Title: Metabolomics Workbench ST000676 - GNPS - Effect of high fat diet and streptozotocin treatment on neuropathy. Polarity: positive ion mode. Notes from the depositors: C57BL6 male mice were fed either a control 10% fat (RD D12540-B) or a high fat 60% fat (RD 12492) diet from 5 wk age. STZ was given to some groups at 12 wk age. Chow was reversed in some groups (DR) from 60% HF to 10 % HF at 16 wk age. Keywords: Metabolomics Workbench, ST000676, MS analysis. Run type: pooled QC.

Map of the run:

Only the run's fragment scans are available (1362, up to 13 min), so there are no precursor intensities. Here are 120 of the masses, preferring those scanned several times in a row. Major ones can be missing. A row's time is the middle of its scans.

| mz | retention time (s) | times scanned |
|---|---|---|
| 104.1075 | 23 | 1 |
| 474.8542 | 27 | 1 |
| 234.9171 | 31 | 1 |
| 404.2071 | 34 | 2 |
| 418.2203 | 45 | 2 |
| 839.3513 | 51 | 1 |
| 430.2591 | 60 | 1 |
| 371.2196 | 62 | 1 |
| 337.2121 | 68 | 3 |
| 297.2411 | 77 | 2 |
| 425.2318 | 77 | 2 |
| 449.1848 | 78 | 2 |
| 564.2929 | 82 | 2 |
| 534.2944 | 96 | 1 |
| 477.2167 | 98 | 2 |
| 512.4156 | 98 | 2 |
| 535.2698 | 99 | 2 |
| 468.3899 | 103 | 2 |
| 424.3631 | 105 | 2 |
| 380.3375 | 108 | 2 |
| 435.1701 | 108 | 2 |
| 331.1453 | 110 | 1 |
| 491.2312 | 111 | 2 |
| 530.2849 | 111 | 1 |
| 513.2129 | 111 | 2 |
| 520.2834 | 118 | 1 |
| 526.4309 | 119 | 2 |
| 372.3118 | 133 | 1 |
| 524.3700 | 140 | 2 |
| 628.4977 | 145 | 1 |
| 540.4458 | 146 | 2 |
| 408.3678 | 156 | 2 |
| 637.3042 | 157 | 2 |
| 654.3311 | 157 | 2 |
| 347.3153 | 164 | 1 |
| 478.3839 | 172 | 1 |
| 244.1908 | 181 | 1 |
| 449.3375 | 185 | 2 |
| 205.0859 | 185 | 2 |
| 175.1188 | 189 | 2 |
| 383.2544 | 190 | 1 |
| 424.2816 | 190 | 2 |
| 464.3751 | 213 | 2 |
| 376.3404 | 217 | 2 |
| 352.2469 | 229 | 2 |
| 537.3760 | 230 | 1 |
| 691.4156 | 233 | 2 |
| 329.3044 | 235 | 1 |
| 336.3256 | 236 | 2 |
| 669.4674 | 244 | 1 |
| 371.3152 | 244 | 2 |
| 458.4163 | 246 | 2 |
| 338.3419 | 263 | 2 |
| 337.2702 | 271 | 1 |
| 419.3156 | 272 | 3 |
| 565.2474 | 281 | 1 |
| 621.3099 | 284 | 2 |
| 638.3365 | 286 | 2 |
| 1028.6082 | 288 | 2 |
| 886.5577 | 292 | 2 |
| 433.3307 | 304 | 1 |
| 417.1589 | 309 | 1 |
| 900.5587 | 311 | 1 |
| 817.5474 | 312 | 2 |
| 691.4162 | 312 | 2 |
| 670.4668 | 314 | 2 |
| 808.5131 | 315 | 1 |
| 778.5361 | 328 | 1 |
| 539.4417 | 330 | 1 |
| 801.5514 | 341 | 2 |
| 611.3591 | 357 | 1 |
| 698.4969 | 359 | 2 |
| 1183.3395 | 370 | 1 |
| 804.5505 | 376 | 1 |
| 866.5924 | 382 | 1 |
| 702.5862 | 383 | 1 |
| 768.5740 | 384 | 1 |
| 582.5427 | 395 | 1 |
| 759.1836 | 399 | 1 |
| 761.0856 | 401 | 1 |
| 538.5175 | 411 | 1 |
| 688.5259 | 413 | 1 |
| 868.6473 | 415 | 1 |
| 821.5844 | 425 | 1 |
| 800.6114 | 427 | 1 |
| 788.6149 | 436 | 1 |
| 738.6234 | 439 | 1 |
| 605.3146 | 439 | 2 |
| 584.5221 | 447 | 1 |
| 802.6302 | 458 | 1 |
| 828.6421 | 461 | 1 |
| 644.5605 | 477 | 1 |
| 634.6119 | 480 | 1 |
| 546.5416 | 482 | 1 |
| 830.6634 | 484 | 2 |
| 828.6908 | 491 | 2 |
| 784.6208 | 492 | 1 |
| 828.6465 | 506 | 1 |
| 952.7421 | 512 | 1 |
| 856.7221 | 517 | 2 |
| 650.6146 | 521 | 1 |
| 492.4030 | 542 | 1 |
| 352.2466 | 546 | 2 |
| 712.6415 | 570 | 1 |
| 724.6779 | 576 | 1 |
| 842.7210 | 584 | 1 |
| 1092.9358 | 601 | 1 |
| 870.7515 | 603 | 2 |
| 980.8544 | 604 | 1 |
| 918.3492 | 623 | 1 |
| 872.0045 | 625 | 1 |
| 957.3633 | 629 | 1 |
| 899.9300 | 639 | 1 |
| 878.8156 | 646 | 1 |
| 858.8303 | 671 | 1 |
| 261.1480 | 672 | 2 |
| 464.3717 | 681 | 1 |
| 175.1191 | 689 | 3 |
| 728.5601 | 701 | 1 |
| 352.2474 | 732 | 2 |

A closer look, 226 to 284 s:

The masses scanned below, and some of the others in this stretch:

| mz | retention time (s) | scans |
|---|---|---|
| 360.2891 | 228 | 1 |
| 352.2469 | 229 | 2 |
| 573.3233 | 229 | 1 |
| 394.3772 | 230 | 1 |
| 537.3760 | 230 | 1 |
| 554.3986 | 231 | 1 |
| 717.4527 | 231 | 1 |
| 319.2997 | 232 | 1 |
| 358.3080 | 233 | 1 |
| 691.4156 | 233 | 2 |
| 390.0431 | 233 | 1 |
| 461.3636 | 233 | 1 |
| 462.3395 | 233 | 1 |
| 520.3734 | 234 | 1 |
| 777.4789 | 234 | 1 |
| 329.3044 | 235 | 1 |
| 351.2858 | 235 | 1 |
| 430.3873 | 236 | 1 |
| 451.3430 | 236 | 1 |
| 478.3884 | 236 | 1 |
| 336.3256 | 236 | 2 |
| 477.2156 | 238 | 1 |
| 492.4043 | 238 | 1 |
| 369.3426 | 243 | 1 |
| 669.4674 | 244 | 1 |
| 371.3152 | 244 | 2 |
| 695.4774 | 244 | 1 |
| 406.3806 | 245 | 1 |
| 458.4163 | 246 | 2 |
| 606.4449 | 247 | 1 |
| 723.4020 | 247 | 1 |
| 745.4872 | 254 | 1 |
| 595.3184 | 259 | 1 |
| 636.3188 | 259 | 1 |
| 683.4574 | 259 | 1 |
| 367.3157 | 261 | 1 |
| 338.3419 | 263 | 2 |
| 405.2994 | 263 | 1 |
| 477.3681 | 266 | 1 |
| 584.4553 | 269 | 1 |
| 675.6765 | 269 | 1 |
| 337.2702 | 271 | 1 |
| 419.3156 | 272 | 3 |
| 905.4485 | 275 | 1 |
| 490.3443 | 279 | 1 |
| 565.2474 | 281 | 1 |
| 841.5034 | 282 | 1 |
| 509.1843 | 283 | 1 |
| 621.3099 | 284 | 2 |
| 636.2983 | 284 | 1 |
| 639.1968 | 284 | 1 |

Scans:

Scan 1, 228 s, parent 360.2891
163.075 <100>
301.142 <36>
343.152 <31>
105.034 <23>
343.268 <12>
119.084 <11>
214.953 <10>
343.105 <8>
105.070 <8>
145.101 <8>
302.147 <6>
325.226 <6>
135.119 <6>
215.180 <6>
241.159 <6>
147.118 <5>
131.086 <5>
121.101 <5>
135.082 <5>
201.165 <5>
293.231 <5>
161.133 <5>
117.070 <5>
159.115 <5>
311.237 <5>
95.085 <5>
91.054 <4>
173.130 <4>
Tentative composition C23H38NO2+. A better scan would help confirm this.

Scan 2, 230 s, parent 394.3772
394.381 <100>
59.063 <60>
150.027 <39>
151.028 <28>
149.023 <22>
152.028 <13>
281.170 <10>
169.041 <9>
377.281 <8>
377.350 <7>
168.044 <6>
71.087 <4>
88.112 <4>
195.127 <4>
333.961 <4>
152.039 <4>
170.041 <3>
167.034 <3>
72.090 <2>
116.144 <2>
Low-mass fragments fit 88.112 C5H14N+, 71.087 C5H11+.

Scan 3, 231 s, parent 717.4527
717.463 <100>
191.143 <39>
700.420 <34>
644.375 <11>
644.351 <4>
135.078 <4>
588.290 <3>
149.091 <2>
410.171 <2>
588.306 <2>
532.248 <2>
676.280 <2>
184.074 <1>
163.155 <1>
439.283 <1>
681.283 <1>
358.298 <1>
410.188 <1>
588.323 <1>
Tentative composition C42H61N4O6+. A better scan would help confirm this.

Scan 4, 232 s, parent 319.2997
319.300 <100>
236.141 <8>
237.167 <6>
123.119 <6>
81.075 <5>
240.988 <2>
Tentative composition C22H39O+. A better scan would help confirm this.

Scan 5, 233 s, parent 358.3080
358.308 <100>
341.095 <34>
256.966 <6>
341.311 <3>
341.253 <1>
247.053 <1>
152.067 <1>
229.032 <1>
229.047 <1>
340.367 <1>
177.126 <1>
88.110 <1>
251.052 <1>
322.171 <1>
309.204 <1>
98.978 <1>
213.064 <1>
Tentative composition C22H41NNaO+. Another ion of the same compound would help confirm this.

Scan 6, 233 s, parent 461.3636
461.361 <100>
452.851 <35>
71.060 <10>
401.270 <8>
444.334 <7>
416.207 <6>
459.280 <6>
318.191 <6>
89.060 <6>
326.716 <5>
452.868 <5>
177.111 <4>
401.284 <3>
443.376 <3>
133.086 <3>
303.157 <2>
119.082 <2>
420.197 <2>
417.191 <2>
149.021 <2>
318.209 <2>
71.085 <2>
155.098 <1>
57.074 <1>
Low-mass fragments fit 89.060 C4H9O2+, 71.060 C3H7N2+. Possible markers: 89.060 (polyethylene glycol unit).

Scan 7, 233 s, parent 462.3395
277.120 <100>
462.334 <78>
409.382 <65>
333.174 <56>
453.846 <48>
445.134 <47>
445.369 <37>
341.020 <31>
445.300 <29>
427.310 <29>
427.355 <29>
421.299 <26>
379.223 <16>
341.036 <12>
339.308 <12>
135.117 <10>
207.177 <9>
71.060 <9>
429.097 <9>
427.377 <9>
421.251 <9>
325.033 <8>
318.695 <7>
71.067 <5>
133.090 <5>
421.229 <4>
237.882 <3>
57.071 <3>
Low-mass fragments fit 135.117 C10H15+, 71.060 C3H7N2+.

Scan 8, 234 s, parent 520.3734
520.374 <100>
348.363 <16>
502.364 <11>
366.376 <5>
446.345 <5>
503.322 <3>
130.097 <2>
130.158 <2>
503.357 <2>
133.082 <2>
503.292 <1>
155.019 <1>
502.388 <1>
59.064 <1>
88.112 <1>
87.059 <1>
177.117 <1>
Precursor loses H2O to 502.364. Likely the lipid LPE O-22:2 (C27H54NO6P, [M+H]+). A better scan would help confirm this.

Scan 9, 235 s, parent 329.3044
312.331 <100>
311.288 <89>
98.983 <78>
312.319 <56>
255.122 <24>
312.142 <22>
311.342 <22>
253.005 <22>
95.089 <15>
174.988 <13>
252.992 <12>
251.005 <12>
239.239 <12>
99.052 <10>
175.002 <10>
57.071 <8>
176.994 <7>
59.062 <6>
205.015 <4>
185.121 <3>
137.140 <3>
Tentative composition C20H41O3+. Some main peaks are unassigned, so the spectrum may be mixed.

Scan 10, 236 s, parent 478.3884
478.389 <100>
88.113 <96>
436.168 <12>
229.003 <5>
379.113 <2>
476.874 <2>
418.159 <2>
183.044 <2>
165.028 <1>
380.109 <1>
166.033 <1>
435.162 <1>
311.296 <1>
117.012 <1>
Tentative composition C29H52NO4+. A better scan would help confirm this.

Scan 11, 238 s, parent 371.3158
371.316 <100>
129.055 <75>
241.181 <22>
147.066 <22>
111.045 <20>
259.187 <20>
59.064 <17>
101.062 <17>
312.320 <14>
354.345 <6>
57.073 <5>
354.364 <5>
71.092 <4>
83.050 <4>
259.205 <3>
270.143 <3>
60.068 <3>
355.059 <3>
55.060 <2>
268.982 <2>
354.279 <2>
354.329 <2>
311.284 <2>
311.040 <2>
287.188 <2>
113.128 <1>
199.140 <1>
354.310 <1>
Tentatively Di(2-ethylhexyl) adipate, CCCCC(CC)COC(=O)CCCCC(=O)OCC(CC)CCCC (C22H42O4, [M+H]+). Likely class: Fatty Acyls. A better scan would help confirm this.
Ranked candidates for C22H42O4 [M+H]+:
- Di(2-ethylhexyl) adipate, CCCCC(CC)COC(=O)CCCCC(=O)OCC(CC)CCCC: 50%
- Dioctyl adipate, CCCCCCCCOC(=O)CCCCC(=O)OCCCCCCCC: 11%
- something else: 39%

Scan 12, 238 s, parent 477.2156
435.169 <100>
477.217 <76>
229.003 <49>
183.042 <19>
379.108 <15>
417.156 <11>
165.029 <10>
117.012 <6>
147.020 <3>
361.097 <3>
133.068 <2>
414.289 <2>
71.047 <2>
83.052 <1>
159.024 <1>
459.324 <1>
Precursor loses C3H6 to 435.169. Fragment formulas: 435.169 C19H33O7P2+, 379.108 C15H25O7P2+, 229.003 C5H11O6P2+. Tentative composition C22H39O7P2+.

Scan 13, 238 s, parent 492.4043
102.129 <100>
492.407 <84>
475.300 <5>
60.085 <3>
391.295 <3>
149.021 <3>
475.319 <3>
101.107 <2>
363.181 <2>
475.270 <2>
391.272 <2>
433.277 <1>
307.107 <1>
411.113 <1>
Tentative composition C30H54NO4+. A better scan would help confirm this.

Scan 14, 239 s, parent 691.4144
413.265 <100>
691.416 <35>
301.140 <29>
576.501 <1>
Tentative composition C40H60NaO8+. A better scan would help confirm this.

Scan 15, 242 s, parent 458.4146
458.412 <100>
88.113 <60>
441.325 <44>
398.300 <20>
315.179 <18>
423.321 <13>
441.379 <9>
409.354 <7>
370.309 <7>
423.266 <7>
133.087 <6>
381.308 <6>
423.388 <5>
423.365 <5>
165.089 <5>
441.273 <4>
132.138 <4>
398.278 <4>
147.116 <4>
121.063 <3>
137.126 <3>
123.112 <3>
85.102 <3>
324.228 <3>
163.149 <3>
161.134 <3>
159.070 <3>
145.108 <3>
Low-mass fragments fit 147.116 C11H15+, 132.138 C7H18NO+, 88.113 C5H14N+.

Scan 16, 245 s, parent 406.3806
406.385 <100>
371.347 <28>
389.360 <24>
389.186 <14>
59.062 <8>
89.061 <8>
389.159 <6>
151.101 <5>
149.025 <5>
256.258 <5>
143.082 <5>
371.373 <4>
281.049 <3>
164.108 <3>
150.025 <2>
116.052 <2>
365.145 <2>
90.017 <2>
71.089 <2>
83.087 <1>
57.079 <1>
Precursor loses H2O + NH3 to 371.347. Low-mass fragments fit 164.108 C10H14NO+.

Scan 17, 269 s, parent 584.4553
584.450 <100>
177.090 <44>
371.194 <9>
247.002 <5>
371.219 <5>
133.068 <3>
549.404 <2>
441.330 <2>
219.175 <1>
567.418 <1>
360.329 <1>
Likely formula C33H58O7 ([M+NH4]+, ion C33H62NO7+).
Ranked candidates for C33H58O7 [M+NH4]+:
- CCCCCCCCCCCCCCOCCOCCOCCOCCOCCOC(=O)c1ccc(CC)cc1 (in silico): 7%
- CCCCCCCCCCCCCCOCCOCCOCCOCCOCCOC(=O)c1cc(C)cc(C)c1 (in silico): 3%
- something else: 90%

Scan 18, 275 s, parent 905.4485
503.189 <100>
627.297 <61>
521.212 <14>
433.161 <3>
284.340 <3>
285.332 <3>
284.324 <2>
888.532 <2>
Tentative composition C45H70NaO17+.

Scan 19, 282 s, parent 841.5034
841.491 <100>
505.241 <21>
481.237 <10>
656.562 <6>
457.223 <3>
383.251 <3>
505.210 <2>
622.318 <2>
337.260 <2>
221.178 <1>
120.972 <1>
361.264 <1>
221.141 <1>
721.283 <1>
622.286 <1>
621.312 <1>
Tentative composition C46H75NaO10P+. Another ion of the same compound would help confirm this.

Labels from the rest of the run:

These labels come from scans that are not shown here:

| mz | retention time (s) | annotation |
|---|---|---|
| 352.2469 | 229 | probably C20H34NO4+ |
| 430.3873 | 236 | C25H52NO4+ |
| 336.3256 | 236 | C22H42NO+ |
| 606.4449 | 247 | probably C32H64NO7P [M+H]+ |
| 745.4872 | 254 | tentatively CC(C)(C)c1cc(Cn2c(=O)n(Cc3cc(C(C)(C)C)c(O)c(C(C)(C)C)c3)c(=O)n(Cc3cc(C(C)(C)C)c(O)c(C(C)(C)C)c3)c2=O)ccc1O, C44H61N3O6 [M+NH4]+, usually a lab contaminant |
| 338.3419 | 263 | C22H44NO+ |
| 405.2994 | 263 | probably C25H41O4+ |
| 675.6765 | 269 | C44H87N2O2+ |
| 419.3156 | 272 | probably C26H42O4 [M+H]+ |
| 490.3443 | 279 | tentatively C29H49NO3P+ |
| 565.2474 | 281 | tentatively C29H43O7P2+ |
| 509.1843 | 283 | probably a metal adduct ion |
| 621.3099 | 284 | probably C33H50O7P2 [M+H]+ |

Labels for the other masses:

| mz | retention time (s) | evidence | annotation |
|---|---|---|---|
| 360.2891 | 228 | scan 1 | tentatively C23H38NO2+ |
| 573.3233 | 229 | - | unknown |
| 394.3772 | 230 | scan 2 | unknown |
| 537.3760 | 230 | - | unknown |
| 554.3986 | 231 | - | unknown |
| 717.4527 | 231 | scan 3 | tentatively C42H61N4O6+ |
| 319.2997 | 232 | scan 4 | tentatively C22H39O+ |
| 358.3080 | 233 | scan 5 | tentatively C22H41NNaO+ |
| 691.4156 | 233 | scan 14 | tentatively C40H60NaO8+ |
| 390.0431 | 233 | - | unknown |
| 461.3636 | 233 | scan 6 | unknown |
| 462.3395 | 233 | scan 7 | unknown |
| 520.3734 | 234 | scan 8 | likely LPE O-22:2, C27H54NO6P [M+H]+ |
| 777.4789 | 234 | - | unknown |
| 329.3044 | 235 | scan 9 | tentatively C20H41O3+ (the spectrum may be mixed) |
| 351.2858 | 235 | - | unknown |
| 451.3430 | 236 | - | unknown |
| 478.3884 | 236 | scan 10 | tentatively C29H52NO4+ |
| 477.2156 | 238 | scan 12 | tentatively C22H39O7P2+ |
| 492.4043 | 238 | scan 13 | tentatively C30H54NO4+ |
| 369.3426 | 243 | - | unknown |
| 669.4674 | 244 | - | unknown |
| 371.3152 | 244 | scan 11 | tentatively Di(2-ethylhexyl) adipate, C22H42O4 [M+H]+, usually a lab contaminant |
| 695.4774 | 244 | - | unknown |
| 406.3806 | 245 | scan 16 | unknown |
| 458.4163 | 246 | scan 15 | unknown |
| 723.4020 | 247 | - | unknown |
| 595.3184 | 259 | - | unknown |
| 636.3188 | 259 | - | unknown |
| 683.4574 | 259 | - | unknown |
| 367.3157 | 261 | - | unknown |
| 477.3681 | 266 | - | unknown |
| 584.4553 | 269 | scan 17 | probably C33H58O7 [M+NH4]+ |
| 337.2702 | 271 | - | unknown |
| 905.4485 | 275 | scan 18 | tentatively C45H70NaO17+ |
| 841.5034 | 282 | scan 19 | tentatively C46H75NaO10P+ |
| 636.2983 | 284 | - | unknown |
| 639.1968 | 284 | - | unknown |